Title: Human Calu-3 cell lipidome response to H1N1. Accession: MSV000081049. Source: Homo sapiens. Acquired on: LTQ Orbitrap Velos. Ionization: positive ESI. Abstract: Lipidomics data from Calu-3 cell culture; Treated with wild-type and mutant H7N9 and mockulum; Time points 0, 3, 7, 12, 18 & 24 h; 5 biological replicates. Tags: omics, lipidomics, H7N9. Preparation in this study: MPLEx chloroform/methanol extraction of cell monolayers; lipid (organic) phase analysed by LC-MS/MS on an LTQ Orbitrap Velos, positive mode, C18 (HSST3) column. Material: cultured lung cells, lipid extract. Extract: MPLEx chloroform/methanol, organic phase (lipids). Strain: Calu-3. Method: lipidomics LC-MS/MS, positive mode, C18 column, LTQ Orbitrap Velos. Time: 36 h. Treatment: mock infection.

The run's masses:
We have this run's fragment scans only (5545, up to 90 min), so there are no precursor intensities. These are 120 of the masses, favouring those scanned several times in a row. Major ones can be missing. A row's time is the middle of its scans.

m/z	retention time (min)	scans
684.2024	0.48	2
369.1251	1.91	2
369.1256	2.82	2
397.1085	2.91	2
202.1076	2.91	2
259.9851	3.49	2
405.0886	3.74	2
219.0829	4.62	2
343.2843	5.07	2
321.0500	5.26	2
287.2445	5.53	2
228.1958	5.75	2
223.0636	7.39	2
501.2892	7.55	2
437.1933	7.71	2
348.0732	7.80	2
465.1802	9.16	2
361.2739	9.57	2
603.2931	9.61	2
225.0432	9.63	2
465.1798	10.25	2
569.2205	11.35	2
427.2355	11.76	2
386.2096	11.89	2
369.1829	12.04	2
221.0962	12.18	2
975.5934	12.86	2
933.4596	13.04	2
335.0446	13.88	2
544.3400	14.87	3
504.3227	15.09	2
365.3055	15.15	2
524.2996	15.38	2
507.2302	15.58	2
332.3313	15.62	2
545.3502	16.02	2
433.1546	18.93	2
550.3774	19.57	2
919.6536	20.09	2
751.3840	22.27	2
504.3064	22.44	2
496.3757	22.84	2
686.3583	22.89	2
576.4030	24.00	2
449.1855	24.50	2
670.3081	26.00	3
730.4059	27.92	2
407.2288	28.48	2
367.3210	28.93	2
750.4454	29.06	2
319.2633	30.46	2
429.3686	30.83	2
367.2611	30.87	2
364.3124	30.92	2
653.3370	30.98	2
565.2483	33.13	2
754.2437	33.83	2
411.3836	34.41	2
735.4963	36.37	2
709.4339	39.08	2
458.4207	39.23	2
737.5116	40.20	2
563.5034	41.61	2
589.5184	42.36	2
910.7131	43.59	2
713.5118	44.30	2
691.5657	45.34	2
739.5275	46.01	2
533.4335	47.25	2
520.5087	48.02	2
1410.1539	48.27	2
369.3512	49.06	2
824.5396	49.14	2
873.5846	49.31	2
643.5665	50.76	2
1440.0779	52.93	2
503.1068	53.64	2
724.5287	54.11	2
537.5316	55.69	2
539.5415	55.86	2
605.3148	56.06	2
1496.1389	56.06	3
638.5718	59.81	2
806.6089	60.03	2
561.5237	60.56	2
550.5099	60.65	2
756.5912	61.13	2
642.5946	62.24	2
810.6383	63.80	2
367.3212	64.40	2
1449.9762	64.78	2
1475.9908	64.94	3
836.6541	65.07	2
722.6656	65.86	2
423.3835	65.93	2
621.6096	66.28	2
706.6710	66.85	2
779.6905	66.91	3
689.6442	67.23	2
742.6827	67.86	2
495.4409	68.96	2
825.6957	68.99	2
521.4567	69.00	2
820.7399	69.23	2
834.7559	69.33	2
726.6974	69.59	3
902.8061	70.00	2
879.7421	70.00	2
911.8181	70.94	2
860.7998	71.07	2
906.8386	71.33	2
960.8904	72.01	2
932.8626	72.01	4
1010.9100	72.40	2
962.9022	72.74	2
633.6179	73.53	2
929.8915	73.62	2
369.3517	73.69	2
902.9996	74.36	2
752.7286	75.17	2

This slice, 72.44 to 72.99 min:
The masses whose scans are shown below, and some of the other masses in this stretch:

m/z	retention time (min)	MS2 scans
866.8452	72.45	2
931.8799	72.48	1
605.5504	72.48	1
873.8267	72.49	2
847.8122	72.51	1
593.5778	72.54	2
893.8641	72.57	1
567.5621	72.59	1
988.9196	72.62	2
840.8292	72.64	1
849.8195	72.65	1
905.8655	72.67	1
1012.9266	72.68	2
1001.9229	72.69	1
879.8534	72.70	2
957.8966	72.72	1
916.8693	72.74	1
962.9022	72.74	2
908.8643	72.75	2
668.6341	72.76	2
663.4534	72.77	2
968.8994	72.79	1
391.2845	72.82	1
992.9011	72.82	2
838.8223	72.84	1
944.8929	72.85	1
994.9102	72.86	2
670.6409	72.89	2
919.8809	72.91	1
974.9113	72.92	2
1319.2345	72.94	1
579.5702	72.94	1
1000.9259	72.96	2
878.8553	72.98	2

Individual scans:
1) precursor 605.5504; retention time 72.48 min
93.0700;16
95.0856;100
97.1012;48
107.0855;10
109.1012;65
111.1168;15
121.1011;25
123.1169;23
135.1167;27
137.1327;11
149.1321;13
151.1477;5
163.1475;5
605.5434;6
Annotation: Ion C39H73O4+, likely [M+H-H2O]+ of C39H74O5; structure open. Confidence 0.93. Class: Glycerolipids.
Fragment ions: 605.5434 precursor; 163.1475 C12H19+; 151.1477 C11H19+; 149.1321 C11H17+; 137.1327 C10H17+; 135.1167 C10H15+; 123.1169 C9H15+; 121.1011 C9H13+; 111.1168 C8H15+; 109.1012 C8H13+; 107.0855 C8H11+; 97.1012 C7H13+; 95.0856 C7H11+; 93.0700 C7H9+

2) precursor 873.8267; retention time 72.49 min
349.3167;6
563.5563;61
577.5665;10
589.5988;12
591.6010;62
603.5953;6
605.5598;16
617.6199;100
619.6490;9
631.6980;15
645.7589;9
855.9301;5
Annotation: Best ion formula, uncertain: C57H109O5+.

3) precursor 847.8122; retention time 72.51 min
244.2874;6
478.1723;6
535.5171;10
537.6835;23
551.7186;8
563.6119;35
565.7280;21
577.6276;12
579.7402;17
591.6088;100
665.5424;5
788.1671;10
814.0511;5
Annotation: Best ion formula, uncertain: C55H107O5+.
Fragment ions: 591.6088 C40H79O2+; 577.6276 C40H81O+; 563.6119 C39H79O+

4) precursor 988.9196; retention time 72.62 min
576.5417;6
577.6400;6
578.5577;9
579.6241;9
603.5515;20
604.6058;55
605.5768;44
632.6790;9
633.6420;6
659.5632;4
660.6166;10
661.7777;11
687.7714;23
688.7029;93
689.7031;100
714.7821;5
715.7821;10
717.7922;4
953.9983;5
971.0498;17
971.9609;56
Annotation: Best ion formula, uncertain: C63H120NO6+. The selected precursor is its M+2 isotope peak.

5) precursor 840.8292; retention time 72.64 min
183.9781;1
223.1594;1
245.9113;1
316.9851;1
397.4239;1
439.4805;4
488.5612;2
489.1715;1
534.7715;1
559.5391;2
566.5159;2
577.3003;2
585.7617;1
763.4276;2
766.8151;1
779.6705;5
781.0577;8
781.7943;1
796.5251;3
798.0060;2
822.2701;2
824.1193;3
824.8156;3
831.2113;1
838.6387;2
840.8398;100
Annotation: Best ion formula, uncertain: C53H108NO5+. The selected precursor is its M+2 isotope peak.

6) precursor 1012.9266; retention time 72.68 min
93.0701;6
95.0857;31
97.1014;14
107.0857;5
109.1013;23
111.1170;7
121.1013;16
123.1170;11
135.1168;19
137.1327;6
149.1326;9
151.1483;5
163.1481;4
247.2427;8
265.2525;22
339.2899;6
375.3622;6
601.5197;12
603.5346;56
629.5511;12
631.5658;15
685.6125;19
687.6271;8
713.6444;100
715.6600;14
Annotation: Lipid: TG 62:4 (C65H118O6, [M+NH4]+). Only the total of carbons and double bonds is known.
Fragment ions: 715.6600 C47H87O4+; 713.6444 C47H85O4+; 687.6271 C45H83O4+; 685.6125 C45H81O4+; 631.5658 C41H75O4+; 629.5511 C41H73O4+; 603.5346 C39H71O4+; 601.5197 C39H69O4+; 375.3622 C26H47O+; 339.2899 C21H39O3+; 265.2525 C18H33O+; 247.2427 C18H31+; 163.1481 C12H19+; 151.1483 C11H19+; 149.1326 C11H17+; 137.1327 C10H17+; 135.1168 C10H15+; 123.1170 C9H15+; 121.1013 C9H13+; 111.1170 C8H15+; 109.1013 C8H13+; 107.0857 C8H11+; 97.1014 C7H13+; 95.0857 C7H11+; 93.0701 C7H9+

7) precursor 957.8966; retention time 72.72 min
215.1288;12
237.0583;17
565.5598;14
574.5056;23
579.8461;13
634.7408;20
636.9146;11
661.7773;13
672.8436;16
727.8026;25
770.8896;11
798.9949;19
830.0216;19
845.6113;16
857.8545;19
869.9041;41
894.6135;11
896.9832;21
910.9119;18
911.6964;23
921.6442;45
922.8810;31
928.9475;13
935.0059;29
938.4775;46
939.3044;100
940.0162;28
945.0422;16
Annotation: Best ion formula, uncertain: C61H117N2O5+. Another ion of the same compound would help confirm this.

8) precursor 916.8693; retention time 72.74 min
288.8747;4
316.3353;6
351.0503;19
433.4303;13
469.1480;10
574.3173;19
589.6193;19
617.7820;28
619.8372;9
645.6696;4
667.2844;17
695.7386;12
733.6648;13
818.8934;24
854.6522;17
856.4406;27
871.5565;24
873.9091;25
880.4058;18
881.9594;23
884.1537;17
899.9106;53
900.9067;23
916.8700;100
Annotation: Best ion formula, uncertain: C59H114NO5+. This scan alone may not settle the call.

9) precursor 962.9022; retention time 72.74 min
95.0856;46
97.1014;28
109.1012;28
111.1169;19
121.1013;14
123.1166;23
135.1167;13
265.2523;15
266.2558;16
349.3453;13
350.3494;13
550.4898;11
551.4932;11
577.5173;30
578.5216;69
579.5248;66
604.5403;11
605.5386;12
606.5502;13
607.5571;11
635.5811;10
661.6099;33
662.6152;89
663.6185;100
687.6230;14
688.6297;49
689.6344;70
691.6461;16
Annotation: By mass alone: 135.1167 C10H15+, 123.1166 C9H15+, 121.1013 C9H13+, 111.1169 C8H15+, 109.1012 C8H13+, 97.1014 C7H13+, 95.0856 C7H11+. Formula: undetermined. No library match.

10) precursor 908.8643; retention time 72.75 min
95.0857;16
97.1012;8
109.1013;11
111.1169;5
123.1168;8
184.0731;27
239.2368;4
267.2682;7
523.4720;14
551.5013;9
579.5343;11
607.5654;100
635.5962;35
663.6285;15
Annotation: Level 3: TG 54:0 | C57H110O6 | [M+NH4]+.
Fragment ions: 663.6285 C43H83O4+; 635.5962 C41H79O4+; 607.5654 C39H75O4+; 579.5343 C37H71O4+; 551.5013 C35H67O4+; 523.4720 C33H63O4+; 267.2682 C18H35O+; 239.2368 C16H31O+; 123.1168 C9H15+; 111.1169 C8H15+; 109.1013 C8H13+; 97.1012 C7H13+; 95.0857 C7H11+

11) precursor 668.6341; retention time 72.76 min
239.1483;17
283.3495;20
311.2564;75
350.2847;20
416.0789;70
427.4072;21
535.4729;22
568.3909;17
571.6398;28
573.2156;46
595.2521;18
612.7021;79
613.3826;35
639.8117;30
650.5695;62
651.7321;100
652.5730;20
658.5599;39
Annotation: Best ion formula, uncertain: C45H82NO2+. This scan alone may not settle the call.

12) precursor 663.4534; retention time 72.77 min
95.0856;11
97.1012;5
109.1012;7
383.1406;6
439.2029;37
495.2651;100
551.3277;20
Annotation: Level 3: C42H63O4P | [M+H]+ | Tris(2,4-di-tert-butylphenyl)phosphate or isomer | CC(C)(C)c1ccc(OP(=O)(Oc2ccc(C(C)(C)C)cc2C(C)(C)C)Oc2ccc(C(C)(C)C)cc2C(C)(C)C)c(C(C)(C)C)c1.
Fragment ions: 551.3277 C34H48O4P+; 495.2651 C30H40O4P+; 439.2029 C26H32O4P+; 383.1406 C22H24O4P+

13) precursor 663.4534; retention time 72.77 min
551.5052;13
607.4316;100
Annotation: Ion formula C42H64O4P+; adduct and structure open. This scan alone may not settle the call.

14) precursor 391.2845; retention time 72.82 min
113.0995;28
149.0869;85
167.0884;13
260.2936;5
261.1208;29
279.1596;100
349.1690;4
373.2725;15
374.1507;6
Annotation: Ion C24H39O4+, likely [M+H]+ of C24H38O4; structure open. Much of the strong signal is not assigned to this ion.

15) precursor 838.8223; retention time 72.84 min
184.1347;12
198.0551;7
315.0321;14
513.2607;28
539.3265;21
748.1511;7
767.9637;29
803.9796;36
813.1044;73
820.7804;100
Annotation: Best ion formula, uncertain: C53H108NO5+. This scan alone may not settle the call.

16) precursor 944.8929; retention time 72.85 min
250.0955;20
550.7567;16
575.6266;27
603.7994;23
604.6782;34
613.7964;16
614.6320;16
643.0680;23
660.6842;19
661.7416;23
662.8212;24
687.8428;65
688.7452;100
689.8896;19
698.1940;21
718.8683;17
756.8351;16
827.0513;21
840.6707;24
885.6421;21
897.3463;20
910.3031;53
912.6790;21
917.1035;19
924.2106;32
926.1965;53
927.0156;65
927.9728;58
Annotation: Best ion formula, uncertain: C61H116NO5+. The selected precursor is its M+2 isotope peak.

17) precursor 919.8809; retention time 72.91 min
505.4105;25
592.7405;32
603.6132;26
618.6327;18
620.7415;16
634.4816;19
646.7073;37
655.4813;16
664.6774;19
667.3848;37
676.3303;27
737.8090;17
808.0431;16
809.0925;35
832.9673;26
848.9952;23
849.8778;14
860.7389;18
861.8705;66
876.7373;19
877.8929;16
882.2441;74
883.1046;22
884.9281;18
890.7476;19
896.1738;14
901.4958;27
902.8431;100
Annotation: Best ion formula, uncertain: C58H115N2O5+. Another ion of the same compound would help confirm this.

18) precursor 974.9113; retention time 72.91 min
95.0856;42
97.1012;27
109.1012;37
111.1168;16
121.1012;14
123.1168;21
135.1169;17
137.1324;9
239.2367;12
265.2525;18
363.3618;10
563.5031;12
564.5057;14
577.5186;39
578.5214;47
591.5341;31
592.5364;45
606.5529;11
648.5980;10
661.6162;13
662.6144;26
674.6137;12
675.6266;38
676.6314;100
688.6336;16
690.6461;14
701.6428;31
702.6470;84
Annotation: [M+NH4]+ of TG 59:2, C62H116O6 (rule-based lipid annotation).
Fragment ions: 701.6428 C46H85O4+; 688.6336 C45H84O4+•; 675.6266 C44H83O4+; 591.5341 C38H71O4+; 577.5186 C37H69O4+; 563.5031 C36H67O4+; 363.3618 C25H47O+; 265.2525 C18H33O+; 239.2367 C16H31O+; 137.1324 C10H17+; 135.1169 C10H15+; 123.1168 C9H15+; 121.1012 C9H13+; 111.1168 C8H15+; 109.1012 C8H13+; 97.1012 C7H13+; 95.0856 C7H11+

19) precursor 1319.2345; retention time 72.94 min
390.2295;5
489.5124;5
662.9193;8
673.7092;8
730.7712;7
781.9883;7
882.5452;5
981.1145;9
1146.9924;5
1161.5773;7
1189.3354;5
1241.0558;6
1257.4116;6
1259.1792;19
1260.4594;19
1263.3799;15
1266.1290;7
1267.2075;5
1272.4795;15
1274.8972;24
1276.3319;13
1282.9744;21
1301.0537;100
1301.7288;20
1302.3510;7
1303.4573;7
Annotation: Best ion formula, uncertain: C90H160NO4+. Another ion of the same compound would help confirm this.

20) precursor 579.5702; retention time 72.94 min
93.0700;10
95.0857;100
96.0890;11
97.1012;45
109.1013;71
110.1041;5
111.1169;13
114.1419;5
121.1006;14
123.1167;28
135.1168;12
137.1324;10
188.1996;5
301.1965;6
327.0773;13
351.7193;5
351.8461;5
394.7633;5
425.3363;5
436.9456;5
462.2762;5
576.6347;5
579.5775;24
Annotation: Formula candidates: C38H75O3+, score 0.58. Top candidate: [M+H]+ of C38H74O3. If C38H75O3+: assigned product ions: 137.1324 C10H17+, 135.1168 C10H15+, 123.1167 C9H15+, 121.1006 C9H13+, 111.1169 C8H15+, 109.1013 C8H13+, 97.1012 C7H13+, 95.0857 C7H11+, 93.0700 C7H9+. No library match.

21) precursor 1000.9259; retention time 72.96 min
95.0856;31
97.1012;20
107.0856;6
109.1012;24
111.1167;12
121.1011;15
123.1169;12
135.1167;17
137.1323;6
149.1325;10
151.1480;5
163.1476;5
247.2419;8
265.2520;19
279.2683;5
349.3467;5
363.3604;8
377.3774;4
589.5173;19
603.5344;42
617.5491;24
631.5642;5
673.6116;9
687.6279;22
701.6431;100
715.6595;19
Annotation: Lipid: TG 61:3 (C64H118O6, [M+NH4]+).
Fragment ions: 715.6595 C47H87O4+; 701.6431 C46H85O4+; 687.6279 C45H83O4+; 673.6116 C44H81O4+; 631.5642 C41H75O4+; 617.5491 C40H73O4+; 603.5344 C39H71O4+; 589.5173 C38H69O4+; 377.3774 C26H49O+; 349.3467 C24H45O+; 279.2683 C19H35O+; 265.2520 C18H33O+; 247.2419 C18H31+; 163.1476 C12H19+; 151.1480 C11H19+; 149.1325 C11H17+; 137.1323 C10H17+; 135.1167 C10H15+; 123.1169 C9H15+; 121.1011 C9H13+; 111.1167 C8H15+; 109.1012 C8H13+; 107.0856 C8H11+; 97.1012 C7H13+; 95.0856 C7H11+

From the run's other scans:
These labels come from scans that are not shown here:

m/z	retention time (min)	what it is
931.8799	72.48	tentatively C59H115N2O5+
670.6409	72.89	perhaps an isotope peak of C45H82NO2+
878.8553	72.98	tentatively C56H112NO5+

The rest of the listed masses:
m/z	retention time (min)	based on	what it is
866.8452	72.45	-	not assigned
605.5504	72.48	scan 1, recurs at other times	probably C39H74O5 [M+H-H2O]+ (perhaps background, or a peak's tail)
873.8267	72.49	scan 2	tentatively C57H109O5+
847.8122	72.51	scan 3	tentatively C55H107O5+
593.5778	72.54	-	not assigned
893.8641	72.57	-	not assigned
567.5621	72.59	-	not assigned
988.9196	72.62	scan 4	perhaps an isotope peak of C63H120NO6+
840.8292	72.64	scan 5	perhaps an isotope peak of C53H108NO5+
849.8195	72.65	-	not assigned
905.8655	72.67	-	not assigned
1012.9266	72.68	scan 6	TG 62:4, C65H118O6 [M+NH4]+
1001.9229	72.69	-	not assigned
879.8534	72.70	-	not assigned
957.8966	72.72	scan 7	tentatively C61H117N2O5+
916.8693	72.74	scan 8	tentatively C59H114NO5+
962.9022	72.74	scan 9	not assigned
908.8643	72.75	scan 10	TG 54:0, C57H110O6 [M+NH4]+
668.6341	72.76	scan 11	tentatively C45H82NO2+
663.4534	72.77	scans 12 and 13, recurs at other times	tentatively Tris(2,4-di-tert-butylphenyl)phosphate or an isomer, C42H63O4P [M+H]+, usually a lab contaminant (perhaps background, or a peak's tail)
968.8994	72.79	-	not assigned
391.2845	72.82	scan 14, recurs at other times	probably C24H38O4 [M+H]+ (the spectrum may be mixed) (perhaps background, or a peak's tail)
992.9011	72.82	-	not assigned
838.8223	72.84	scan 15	tentatively C53H108NO5+
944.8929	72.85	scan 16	perhaps an isotope peak of C61H116NO5+
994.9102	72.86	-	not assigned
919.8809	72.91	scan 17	tentatively C58H115N2O5+
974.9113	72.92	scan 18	TG 59:2, C62H116O6 [M+NH4]+
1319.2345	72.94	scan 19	tentatively C90H160NO4+
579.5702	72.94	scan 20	not assigned
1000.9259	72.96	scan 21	TG 61:3, C64H118O6 [M+NH4]+